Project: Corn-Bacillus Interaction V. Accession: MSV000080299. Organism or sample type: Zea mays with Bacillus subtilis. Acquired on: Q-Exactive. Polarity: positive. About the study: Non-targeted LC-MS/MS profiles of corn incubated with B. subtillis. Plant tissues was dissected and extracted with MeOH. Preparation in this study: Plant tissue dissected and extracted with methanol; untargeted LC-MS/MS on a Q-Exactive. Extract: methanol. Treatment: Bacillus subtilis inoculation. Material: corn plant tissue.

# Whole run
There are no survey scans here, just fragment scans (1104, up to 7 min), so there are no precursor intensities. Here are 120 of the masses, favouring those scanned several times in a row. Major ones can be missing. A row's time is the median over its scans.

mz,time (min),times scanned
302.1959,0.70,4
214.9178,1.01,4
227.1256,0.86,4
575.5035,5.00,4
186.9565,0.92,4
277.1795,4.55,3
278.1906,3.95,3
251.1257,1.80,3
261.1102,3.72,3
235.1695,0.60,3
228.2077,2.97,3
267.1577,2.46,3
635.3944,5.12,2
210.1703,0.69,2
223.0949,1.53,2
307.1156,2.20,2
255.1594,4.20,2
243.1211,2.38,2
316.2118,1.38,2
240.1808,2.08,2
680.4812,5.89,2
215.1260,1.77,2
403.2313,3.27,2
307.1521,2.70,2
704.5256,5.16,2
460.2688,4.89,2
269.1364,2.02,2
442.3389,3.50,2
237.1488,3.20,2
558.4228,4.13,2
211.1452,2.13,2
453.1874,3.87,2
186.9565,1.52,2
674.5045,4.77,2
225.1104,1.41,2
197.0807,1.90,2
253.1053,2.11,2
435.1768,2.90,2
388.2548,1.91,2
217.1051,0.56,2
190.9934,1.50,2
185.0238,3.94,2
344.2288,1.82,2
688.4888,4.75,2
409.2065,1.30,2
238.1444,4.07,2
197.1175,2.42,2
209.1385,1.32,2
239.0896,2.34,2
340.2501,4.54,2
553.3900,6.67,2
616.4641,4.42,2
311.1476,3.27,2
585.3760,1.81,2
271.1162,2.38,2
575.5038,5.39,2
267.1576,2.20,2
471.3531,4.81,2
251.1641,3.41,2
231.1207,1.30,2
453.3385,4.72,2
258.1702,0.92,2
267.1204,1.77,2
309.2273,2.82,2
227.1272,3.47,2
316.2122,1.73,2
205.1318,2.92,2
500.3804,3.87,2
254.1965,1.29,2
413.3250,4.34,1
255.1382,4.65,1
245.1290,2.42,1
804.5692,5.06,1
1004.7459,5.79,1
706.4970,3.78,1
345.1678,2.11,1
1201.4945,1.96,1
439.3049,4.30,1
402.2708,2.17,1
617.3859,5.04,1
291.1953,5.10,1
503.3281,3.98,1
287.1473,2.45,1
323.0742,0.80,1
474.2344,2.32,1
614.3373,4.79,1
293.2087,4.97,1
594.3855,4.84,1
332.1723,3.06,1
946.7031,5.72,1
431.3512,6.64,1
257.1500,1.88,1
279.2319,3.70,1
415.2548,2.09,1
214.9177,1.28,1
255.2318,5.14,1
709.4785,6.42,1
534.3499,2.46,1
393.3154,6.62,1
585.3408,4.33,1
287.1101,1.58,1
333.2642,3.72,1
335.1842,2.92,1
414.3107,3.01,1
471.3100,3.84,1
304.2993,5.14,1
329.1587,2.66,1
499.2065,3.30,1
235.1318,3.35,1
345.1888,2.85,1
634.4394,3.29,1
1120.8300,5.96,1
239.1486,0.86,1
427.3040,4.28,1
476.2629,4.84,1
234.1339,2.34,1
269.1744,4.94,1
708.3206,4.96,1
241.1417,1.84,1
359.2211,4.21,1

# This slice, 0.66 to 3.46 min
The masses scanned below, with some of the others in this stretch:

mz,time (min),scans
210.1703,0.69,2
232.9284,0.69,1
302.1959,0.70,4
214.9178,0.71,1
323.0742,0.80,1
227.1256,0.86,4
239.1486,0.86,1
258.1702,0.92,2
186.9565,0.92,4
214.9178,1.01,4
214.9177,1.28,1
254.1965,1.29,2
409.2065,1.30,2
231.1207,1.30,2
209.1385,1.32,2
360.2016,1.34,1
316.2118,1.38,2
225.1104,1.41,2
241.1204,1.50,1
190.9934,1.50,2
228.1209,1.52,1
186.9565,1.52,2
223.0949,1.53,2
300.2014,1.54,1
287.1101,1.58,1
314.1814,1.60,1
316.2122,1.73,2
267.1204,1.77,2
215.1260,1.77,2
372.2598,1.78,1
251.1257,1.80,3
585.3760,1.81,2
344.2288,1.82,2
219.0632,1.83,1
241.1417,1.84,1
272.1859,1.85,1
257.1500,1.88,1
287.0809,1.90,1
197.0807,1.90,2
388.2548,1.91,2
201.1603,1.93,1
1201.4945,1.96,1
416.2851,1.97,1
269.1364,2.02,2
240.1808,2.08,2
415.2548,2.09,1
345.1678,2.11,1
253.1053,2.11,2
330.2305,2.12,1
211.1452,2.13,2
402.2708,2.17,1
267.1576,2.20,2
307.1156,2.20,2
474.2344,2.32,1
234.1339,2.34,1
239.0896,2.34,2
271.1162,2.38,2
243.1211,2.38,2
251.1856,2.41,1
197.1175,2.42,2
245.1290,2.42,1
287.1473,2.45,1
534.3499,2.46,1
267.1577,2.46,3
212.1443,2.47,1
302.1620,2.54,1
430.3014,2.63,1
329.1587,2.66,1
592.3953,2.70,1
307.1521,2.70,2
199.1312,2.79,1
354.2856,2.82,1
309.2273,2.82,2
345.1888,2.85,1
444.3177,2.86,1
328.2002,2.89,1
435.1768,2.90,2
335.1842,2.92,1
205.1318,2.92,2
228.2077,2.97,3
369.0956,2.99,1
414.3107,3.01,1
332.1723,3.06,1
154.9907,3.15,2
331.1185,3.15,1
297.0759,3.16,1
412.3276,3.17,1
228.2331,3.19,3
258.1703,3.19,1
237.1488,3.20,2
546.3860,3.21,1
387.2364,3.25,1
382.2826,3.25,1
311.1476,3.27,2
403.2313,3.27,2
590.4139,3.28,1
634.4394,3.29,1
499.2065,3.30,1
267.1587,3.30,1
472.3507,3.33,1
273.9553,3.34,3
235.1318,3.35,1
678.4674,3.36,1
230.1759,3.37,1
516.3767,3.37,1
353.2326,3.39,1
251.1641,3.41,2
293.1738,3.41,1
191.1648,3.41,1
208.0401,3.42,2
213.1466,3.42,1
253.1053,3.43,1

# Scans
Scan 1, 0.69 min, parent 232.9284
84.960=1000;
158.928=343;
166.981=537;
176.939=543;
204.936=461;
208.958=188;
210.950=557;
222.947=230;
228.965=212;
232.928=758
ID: Reads as inorganic or metal-containing ion. Estimated probability 0.80.

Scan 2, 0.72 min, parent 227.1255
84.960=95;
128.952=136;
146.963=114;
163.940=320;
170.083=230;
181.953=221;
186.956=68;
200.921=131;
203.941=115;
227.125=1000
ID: Ion formula probably C10H20NaO4+. This scan alone may not settle the call. Much of the strong signal is not assigned to this ion.

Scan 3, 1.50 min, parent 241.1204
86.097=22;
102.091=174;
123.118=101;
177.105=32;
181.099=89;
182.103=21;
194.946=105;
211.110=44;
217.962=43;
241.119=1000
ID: Precursor loses CH2O to 211.110, C2H4O2 to 181.099, CH2O2 + H2O to 177.105. By mass alone: 86.097 C5H12N+.

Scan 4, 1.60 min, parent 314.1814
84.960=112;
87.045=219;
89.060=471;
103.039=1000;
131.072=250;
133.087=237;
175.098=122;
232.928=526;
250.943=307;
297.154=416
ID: Probably not a sample metabolite as such: magnesium adduct ion, MgC14H28NO5+. Estimated probability 0.56.

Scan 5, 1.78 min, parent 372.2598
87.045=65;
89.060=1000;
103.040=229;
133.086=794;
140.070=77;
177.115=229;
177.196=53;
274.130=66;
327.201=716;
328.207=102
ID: Ion formula probably C16H38NO8+. Estimated probability 0.87. Class: Organooxygen compounds.
Peak assignments:
  87.045 C4H7O2+
  89.060 C4H9O2+
  103.040 C4H7O3+
  133.086 C6H13O3+
  177.115 C11H15NO+•
  327.201 C14H31O8+ (loss of C2H7N)

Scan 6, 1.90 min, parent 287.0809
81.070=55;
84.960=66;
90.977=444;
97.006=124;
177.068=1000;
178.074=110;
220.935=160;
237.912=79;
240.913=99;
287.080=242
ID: Ion formula probably C9H21O6P2+. Estimated probability 0.66.
Peak assignments:
  81.070 C6H9+
  97.006 CH6O3P+ (loss of C8H15O3P)
  177.068 C7H14O3P+ (loss of C2H7O3P)
  287.080 C9H21O6P2+ (precursor)
Ranked candidates for C9H20O6P2 [M+H]+:
  CCC1(COP(C)(=O)OC)COP(C)(=O)OC1 (28%)
  COP1(=O)OC(C)(P(=O)(OC)OC)CC1(C)C (11%)
  other (61%)

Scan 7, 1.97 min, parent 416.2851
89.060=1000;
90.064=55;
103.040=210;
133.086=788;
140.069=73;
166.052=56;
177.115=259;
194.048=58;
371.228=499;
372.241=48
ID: Ion formula probably C18H42NO9+. Estimated probability 0.84. Class: Organooxygen compounds.
Peak assignments:
  89.060 C4H9O2+
  103.040 C4H7O3+
  133.086 C6H13O3+
  177.115 C11H15NO+•
  371.228 C16H35O9+ (loss of C2H7N)

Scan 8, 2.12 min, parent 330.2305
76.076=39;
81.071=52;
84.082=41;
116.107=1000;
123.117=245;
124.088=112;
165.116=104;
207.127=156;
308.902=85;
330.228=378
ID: C17H32NO5+; most likely C17H31NO5 as [M+H]+. No structure assigned. This scan alone may not settle the call. Estimated probability 0.76.
Peak assignments:
  81.071 C6H9+
  84.082 C5H10N+
  116.107 C6H14NO+
  123.117 C9H15+
  165.116 C10H15NO+•
  330.228 C17H32NO5+ (precursor)

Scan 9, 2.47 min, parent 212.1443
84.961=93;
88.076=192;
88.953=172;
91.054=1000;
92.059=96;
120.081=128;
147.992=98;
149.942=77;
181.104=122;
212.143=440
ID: Likely dibemethine, CN(Cc1ccccc1)Cc1ccccc1 (C15H17N, [M+H]+). Estimated probability 0.73. Class: Benzene and substituted derivatives.
Peak assignments:
  91.054 C7H7+ benzyl/tropylium
  120.081 C8H10N+ from *N(C)Cc1ccccc1
  212.143 C15H18N+ (precursor)
Ranked candidates:
  dibemethine, CN(Cc1ccccc1)Cc1ccccc1 as [M+H]+ (73%)
  benzyl-dimethyl-phenylazanium, C[N+](C)(Cc1ccccc1)c1ccccc1 as [M]+ (5%)
  other (22%)

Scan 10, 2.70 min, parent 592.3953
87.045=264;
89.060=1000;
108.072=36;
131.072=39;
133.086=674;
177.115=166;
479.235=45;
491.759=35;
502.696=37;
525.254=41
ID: C26H58NO13+; most likely C26H54O13 as [M+NH4]+. No structure assigned. Estimated probability 0.75. Class: Organooxygen compounds.
Peak assignments:
  87.045 C4H7O2+
  89.060 C4H9O2+
  133.086 C6H13O3+
  177.115 C11H15NO+•
Ranked candidates for C26H54O13 [M+NH4]+:
  CCOCCOCCOCCOCCOCCOCCOCCOCCOCCOCCOCCOCCO (43%)
  OCCOCCOCCOCCOCCOCCCCOCCOCCOCCOCCOCCOCCO (5%)
  other (52%)

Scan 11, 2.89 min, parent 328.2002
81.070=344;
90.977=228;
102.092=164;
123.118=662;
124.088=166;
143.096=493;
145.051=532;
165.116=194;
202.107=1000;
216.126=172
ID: By mass alone: 102.092 C5H12NO+, 81.070 C6H9+.

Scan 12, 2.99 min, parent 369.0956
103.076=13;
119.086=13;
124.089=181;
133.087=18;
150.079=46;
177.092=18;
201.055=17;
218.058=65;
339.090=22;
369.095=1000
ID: C18H18NaO7+; most likely C18H18O7 as [M+Na]+. No structure assigned. This ion alone may not settle the call. Estimated probability 0.87.
Peak assignments:
  103.076 C5H11O2+
  119.086 C9H11+
  177.092 C11H13O2+ (loss of C7H5NaO5)
  201.055 C12H9O3+ (loss of C6H9NaO4)
  218.058 C12H10O4+•
  369.095 C18H18NaO7+ (precursor)

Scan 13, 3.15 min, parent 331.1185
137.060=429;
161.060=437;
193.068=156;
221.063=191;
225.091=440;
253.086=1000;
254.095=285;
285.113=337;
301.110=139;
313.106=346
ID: C18H19O6+; most likely C18H18O6 as [M+H]+. No structure assigned. Estimated probability 0.97.
Peak assignments:
  137.060 C8H9O2+ (loss of C10H10O4)
  161.060 C10H9O2+ (loss of C8H10O4)
  225.091 C15H13O2+ (loss of C3H6O4)
  253.086 C16H13O3+ (loss of C2H6O3)
  254.095 C16H14O3+•
  285.113 C17H17O4+ (loss of CH2O2)
  313.106 C18H17O5+ (loss of H2O)
Ranked candidates for C18H18O6 [M+H]+:
  Ficusal, COc1cc(C2Oc3c(OC)cc(C=O)cc3C2CO)ccc1O (34%)
  COc1cc(O)cc(C2Oc3c(OC)cc(C=O)cc3C2CO)c1 (5%)
  3,4-bis(4-hydroxy-3-methoxyphenyl)oxolan-2-one, COc1cc(C2COC(=O)C2c2ccc(O)c(OC)c2)ccc1O (5%)
  other (56%)

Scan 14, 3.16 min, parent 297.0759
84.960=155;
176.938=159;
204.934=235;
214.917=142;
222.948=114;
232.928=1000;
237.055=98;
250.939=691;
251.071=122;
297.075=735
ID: Reads as inorganic or metal-containing ion. Estimated probability 0.80.

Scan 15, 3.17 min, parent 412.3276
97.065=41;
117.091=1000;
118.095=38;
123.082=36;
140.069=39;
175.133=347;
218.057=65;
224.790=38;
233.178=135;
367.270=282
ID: Ion formula probably C20H46NO7+. Estimated probability 0.59.
Peak assignments:
  97.065 C6H9O+
  117.091 C6H13O2+
  175.133 C9H19O3+
  367.270 C18H39O7+ (loss of C2H7N)
Ranked candidates for C20H42O7 [M+NH4]+:
  CCOCC(C)OCC(C)OCC(C)OCC(C)OCC(C)OCC(C)O (32%)
  CCOC(C)COC(C)COC(C)COC(C)COC(C)COC(C)CO (15%)
  other (53%)

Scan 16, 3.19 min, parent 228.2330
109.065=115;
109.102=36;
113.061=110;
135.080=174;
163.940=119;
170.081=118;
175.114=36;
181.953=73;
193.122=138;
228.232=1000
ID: Ion formula probably C14H30NO+. This scan alone may not settle the call.

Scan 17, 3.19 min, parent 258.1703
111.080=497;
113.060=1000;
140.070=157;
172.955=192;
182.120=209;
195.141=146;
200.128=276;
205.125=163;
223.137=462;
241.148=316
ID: Ion formula probably C13H24NO4+. The call may need more than this one scan. Estimated probability 0.67.
Peak assignments:
  111.080 C7H11O+ (loss of C6H13NO3)
  113.060 C6H9O2+ (loss of C7H15NO2)
  140.070 C7H10NO2+ (loss of C6H14O2)
  200.128 C10H18NO3+ (loss of C3H6O)

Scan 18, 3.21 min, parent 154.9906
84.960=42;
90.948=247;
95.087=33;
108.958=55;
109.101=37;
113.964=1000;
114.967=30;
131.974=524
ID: Reads as inorganic or metal-containing ion. Estimated probability 0.80.

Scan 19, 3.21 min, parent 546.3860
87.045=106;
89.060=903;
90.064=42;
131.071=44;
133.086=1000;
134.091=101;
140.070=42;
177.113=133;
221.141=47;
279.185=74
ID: C25H56NO11+; most likely C25H52O11 as [M+NH4]+. No structure assigned. Estimated probability 0.96. Class: Organooxygen compounds.
Peak assignments:
  87.045 C4H7O2+
  89.060 C4H9O2+
  131.071 C6H11O3+
  133.086 C6H13O3+
  177.113 C8H17O4+
Ranked candidates for C25H52O11 [M+NH4]+:
  CC(CO)OCC(C)OCC(C)OCC(C)OCC(C)OCCOCCOCCOCCOCCO (in silico) (11%)
  CC(O)COC(C)COC(C)COC(C)COC(C)COCCOCCOCCOCCOCCO (in silico) (5%)
  other (84%)

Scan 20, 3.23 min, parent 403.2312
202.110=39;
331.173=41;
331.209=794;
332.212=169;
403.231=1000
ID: C18H36NaO8+; most likely C18H36O8 as [M+Na]+. No structure assigned. Estimated probability 0.95.
Peak assignments:
  331.209 C15H32NaO6+ (loss of C3H4O2)
  403.231 C18H36NaO8+ (precursor)
Ranked candidates for C18H36O8 [M+Na]+:
  CCC(C)COCCOCCOCCOCCOCCOCCC(=O)O (24%)
  CC(O)COC(C)COC(C)COC(C)COC(C)COCCC(=O)O (23%)
  CCCCCOCCOCCOCCOCCOCCOCCC(=O)O (4%)
  other (49%)

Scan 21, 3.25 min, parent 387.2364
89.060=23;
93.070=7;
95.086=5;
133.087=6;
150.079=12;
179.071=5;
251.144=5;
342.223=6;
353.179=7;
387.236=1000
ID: C18H36NaO7+; most likely C18H36O7 as [M+Na]+. No structure assigned. Estimated probability 0.92. Class: Organooxygen compounds. This ion alone may not settle the call.
Peak assignments:
  89.060 C4H9O2+
  93.070 C7H9+
  95.086 C7H11+
  133.087 C6H13O3+
  179.071 C10H11O3+
  387.236 C18H36NaO7+ (precursor)

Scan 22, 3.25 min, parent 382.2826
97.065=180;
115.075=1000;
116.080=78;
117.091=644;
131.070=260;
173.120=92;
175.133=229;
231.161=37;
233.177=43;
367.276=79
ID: Elutes with scan 21, and the two masses fit one molecule, C18H36O7, as [M+Na]+ there and [M+NH4]+ here. That would make the ion C18H40NO7+.
Peak assignments:
  97.065 C6H9O+
  115.075 C6H11O2+
  117.091 C6H13O2+
  131.070 C6H11O3+
  175.133 C9H19O3+
Ranked candidates for C18H36O7 [M+NH4]+:
  CC(O)COC(C)COC(C)COC(C)COC(C)COCC1CO1 (in silico) (7%)
  CC(O)COC(C)COCC(C)OCC(C)OCC1COC(C)(C)O1 (4%)
  CC(=O)COCC(C)OCC(C)OCC(C)OCC(C)OCC(C)O (in silico) (3%)
  other (86%)

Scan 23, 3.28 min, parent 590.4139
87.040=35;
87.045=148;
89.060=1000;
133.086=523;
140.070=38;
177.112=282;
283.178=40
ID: C27H60NO12+; most likely C27H56O12 as [M+NH4]+. No structure assigned. Estimated probability 0.75. Class: Organooxygen compounds.
Peak assignments:
  87.045 C4H7O2+
  89.060 C4H9O2+
  133.086 C6H13O3+
  177.112 C8H17O4+
Ranked candidates for C27H56O12 [M+NH4]+:
  CC(CO)OCC(C)OCC(C)OCC(C)OCC(C)OCCOCCOCCOCCOCCOCCO (in silico) (13%)
  CCC(C)COCCOCCOCCOCCOCCOCCOCCOCCOCCOCCOCCO (7%)
  CCCCCOCCOCCOCCOCCOCCOCCOCCOCCOCCOCCOCCO (3%)
  other (77%)

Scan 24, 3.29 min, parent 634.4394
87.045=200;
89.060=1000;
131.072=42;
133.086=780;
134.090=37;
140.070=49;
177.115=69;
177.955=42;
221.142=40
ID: Ion formula probably C29H64NO13+. Estimated probability 0.66.
Peak assignments:
  87.045 C4H7O2+
  89.060 C4H9O2+
  133.086 C6H13O3+
Ranked candidates for C29H60O13 [M+NH4]+:
  CC(CO)OCC(C)OCC(C)OCC(C)OCC(C)OCCOCCOCCOCCOCCOCCOCCO (in silico) (13%)
  CCC(C)COCCOCCOCCOCCOCCOCCOCCOCCOCCOCCOCCOCCO (4%)
  other (83%)

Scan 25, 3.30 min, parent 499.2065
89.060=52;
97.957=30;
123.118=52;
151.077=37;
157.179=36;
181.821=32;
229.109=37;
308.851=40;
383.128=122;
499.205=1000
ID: By mass alone: 123.118 C9H15+, 89.060 C4H9O2+.

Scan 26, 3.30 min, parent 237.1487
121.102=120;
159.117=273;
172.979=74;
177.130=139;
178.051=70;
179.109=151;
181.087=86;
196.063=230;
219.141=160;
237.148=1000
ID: Ion formula C14H21O3+; adduct and structure open.

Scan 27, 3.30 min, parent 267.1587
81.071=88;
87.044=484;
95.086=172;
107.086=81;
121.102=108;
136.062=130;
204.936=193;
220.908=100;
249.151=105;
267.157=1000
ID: By mass alone: 121.102 C9H13+, 107.086 C8H11+, 95.086 C7H11+, 87.044 C4H7O2+, 81.071 C6H9+.

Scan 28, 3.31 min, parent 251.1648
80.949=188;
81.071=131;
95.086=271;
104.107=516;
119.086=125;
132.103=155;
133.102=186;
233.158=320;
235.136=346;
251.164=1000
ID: Ion formula C15H23O3+; adduct and structure open. This scan alone may not settle the call.

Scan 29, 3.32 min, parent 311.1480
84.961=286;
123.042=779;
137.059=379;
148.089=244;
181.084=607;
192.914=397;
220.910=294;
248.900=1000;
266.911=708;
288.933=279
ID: Ion formula probably C14H24NaO6+. The call may need more than this one scan. Much of the strong signal is not assigned to this ion.

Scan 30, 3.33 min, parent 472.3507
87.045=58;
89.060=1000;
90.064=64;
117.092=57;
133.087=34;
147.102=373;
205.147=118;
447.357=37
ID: C22H50NO9+; most likely C22H46O9 as [M+NH4]+. No structure assigned. Estimated probability 0.77.
Peak assignments:
  87.045 C4H7O2+
  89.060 C4H9O2+
  117.092 C6H13O2+
  147.102 C7H15O3+
  205.147 C13H19NO+•
Ranked candidates for C22H46O9 [M+NH4]+:
  CC(CO)OCC(C)OCC(C)OCC(C)OCC(C)OCC(C)OCCOCCO (in silico) (14%)
  other (86%)

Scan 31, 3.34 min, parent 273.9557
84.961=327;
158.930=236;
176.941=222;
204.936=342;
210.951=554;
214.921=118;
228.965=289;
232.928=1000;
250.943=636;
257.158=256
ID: Reads as inorganic or metal-containing ion. Estimated probability 0.80.

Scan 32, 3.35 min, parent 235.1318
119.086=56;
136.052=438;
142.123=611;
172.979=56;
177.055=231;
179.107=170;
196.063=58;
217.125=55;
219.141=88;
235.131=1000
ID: Ion formula C14H19O3+; adduct and structure open. This scan alone may not settle the call. Estimated probability 0.94.
Peak assignments:
  119.086 C9H11+ (loss of C5H8O3)
  136.052 C8H8O2+•
  177.055 C10H9O3+ (loss of C4H10)
  179.107 C11H15O2+ (loss of C3H4O)
  235.131 C14H19O3+ (precursor)

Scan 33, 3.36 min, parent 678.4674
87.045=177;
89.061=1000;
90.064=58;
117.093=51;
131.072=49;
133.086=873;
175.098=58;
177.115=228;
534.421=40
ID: Ion formula probably C31H68NO14+. This scan alone may not settle the call. Estimated probability 0.86.
Peak assignments:
  87.045 C4H7O2+
  89.061 C4H9O2+
  133.086 C6H13O3+
  177.115 C11H15NO+•

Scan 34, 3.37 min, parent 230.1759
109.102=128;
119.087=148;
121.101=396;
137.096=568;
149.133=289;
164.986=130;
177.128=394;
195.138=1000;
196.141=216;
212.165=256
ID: Ion formula C12H24NO3+; adduct and structure open. Estimated probability 1.00. Class: Lactones.
Peak assignments:
  121.101 C9H13+
  137.096 C9H13O+
  149.133 C11H17+
  177.128 C12H17O+ (loss of 2 H2O + NH3)
  195.138 C12H19O2+ (loss of H2O + NH3)
  212.165 C12H22NO2+ (loss of H2O)

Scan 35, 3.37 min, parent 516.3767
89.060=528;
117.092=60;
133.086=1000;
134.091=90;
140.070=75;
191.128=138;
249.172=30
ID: Ion formula probably C24H54NO10+. Estimated probability 0.75.
Peak assignments:
  89.060 C4H9O2+
  133.086 C6H13O3+
  191.128 C9H19O4+
Ranked candidates for C24H50O10 [M+NH4]+:
  CC(CO)OCC(C)OCC(C)OCC(C)OCC(C)OCC(C)OCCOCCOCCO (in silico) (15%)
  other (85%)

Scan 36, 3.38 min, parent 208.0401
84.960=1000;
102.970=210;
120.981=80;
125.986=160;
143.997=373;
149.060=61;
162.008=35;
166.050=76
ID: Probably not a sample metabolite as such: calcium adduct ion, CaC7H10N3O2+. Estimated probability 0.80.

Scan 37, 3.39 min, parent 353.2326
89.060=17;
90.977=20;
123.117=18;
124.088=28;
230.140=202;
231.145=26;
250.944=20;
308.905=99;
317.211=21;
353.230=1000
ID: Ion formula probably C20H33O5+. This scan alone may not settle the call.

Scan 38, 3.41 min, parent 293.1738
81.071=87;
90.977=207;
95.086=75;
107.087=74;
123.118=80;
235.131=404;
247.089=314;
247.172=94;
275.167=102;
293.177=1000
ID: Ion formula probably C17H25O4+. This scan alone may not settle the call.

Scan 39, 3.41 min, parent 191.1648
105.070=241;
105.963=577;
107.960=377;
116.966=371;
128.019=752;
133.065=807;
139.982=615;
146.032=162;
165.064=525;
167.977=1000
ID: No confident match or formula.

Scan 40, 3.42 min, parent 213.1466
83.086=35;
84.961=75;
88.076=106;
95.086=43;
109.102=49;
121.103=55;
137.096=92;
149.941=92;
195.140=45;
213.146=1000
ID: Unassigned.

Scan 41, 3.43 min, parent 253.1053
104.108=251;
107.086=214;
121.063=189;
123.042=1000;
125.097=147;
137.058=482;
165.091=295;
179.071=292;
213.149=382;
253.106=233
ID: Ion formula probably C11H18NaO5+. Estimated probability 0.59.
Peak assignments:
  107.086 C8H11+ (loss of C3H7NaO5)
  121.063 C6H10NaO+ (loss of C5H8O4)
  123.042 C5H8NaO2+ (loss of C6H10O3)
  137.058 C6H10NaO2+ (loss of C5H8O3)
  165.091 C10H13O2+
  179.071 C10H11O3+
  253.106 C11H18NaO5+ (precursor)

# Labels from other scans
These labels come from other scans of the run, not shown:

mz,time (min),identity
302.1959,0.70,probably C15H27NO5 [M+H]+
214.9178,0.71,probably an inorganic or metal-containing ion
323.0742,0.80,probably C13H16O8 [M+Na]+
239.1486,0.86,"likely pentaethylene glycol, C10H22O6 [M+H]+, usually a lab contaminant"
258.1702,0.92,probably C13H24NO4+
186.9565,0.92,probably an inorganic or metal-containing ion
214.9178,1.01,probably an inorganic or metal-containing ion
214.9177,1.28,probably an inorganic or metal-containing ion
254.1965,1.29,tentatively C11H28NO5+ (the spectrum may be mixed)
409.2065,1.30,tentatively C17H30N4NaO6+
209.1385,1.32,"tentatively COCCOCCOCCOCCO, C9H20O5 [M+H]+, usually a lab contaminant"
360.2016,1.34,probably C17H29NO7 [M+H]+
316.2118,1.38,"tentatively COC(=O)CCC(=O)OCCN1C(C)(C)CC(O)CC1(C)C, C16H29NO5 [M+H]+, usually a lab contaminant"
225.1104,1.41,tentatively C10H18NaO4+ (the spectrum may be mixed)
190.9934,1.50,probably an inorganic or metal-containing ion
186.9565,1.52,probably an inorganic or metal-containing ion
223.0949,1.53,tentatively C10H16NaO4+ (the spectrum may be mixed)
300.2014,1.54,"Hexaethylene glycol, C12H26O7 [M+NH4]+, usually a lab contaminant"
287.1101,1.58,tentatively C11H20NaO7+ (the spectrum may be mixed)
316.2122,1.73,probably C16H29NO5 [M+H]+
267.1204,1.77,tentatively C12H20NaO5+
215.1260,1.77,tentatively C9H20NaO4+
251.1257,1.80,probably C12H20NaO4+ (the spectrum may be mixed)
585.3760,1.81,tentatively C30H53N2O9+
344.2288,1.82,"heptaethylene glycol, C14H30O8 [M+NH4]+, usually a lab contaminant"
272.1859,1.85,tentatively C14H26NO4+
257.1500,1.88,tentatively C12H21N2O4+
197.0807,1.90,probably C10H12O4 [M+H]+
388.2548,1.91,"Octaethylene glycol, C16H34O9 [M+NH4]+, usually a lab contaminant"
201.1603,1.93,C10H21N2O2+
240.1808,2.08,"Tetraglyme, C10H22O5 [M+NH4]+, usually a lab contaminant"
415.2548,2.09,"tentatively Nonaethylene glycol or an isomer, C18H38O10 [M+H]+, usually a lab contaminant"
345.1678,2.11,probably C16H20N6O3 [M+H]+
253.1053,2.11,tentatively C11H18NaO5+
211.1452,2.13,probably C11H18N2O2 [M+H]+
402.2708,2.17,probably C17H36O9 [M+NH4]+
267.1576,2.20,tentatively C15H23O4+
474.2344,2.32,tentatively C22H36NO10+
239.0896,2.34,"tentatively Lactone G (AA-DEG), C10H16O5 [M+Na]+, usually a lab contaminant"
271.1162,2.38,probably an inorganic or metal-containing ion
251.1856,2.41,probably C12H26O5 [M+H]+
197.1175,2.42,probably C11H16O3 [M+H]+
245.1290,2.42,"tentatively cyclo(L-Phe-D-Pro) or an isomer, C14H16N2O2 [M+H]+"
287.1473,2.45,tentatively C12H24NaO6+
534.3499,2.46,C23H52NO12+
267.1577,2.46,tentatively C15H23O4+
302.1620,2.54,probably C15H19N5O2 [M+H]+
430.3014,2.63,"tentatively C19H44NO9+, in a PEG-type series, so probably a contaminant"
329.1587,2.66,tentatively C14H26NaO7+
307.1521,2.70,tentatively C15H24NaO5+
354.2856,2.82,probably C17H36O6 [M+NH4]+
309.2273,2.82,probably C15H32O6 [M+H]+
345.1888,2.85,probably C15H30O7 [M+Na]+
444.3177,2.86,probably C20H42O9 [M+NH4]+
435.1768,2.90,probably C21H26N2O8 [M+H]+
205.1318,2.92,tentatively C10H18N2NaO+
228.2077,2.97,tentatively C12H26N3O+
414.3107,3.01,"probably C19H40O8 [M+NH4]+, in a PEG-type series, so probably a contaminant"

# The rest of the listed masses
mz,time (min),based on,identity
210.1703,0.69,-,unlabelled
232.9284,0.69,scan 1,probably an inorganic or metal-containing ion
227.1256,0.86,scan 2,tentatively C10H20NaO4+ (the spectrum may be mixed)
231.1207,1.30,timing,"probably [M+Na]+ of the molecule that gives 209.1385 (tentatively COCCOCCOCCOCCO), usually a lab contaminant"
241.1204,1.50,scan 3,unlabelled
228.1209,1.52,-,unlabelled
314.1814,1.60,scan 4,probably a magnesium adduct ion
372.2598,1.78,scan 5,tentatively C16H38NO8+
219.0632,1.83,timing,probably [M+Na]+ of the molecule that gives 197.0807 (C10H12O4)
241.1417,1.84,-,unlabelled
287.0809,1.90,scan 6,tentatively C9H21O6P2+
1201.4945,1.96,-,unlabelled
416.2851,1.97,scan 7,tentatively C18H42NO9+
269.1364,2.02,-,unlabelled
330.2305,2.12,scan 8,probably C17H31NO5 [M+H]+
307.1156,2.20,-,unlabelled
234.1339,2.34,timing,"probably [M+NH4]+ of the molecule that gives 239.0896 (tentatively Lactone G (AA-DEG)), usually a lab contaminant"
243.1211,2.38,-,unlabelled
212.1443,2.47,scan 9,"likely dibemethine, C15H17N [M+H]+"
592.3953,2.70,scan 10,"probably C26H54O13 [M+NH4]+, in a PEG-type series, so probably a contaminant"
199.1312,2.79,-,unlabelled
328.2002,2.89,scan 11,unlabelled
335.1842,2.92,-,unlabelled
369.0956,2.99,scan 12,probably C18H18O7 [M+Na]+
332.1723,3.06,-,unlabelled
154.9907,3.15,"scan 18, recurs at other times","probably an inorganic or metal-containing ion (perhaps background, or a peak's tail)"
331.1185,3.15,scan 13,probably C18H18O6 [M+H]+
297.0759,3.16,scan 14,probably an inorganic or metal-containing ion
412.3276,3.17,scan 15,tentatively C20H46NO7+
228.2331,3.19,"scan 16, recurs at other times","tentatively C14H30NO+ (perhaps background, or a peak's tail)"
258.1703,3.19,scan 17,tentatively C13H24NO4+
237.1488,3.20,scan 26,probably C14H21O3+
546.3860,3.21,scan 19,"probably C25H52O11 [M+NH4]+, in a PEG-type series, so probably a contaminant"
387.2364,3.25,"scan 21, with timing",probably [M+Na]+ of the molecule that gives 382.2826 (C18H36O7)
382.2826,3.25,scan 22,probably C18H36O7 [M+NH4]+
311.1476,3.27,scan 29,tentatively C14H24NaO6+ (the spectrum may be mixed)
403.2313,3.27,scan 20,probably C18H36O8 [M+Na]+
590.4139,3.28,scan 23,"probably C27H56O12 [M+NH4]+, in a PEG-type series, so probably a contaminant"
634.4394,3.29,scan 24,"tentatively C29H64NO13+, in a PEG-type series, so probably a contaminant"
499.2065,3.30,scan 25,unlabelled
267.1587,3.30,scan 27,unlabelled
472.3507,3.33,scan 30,"probably C22H46O9 [M+NH4]+, in a PEG-type series, so probably a contaminant"
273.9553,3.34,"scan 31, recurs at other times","probably an inorganic or metal-containing ion (perhaps background, or a peak's tail)"
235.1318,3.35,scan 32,probably C14H19O3+
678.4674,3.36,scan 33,"tentatively C31H68NO14+, in a PEG-type series, so probably a contaminant"
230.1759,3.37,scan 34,C12H24NO3+
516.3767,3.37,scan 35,"tentatively C24H54NO10+, in a PEG-type series, so probably a contaminant"
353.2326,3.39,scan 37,tentatively C20H33O5+
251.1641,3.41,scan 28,probably C15H23O3+
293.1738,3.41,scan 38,tentatively C17H25O4+
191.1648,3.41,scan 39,unlabelled
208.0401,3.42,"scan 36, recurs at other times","probably a calcium adduct ion (perhaps background, or a peak's tail)"
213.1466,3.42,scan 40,unlabelled
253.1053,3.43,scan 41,tentatively C11H18NaO5+

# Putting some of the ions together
- At 1.32 min, 2 masses probably come from one molecule, tentatively COCCOCCOCCOCCO (C9H20O5), usually a lab contaminant: 209.1385 [M+H]+ and 231.1207 [M+Na]+.
- At 1.90 min, 2 masses probably come from one molecule, C10H12O4: 197.0807 [M+H]+ and 219.0632 [M+Na]+.
- At 2.34 min, 2 masses probably come from one molecule, tentatively Lactone G (AA-DEG) (C10H16O5), usually a lab contaminant: 239.0896 [M+Na]+ and 234.1339 [M+NH4]+.
- At 3.25 min, 2 masses probably come from one molecule, C18H36O7: 382.2826 [M+NH4]+ and 387.2364 [M+Na]+.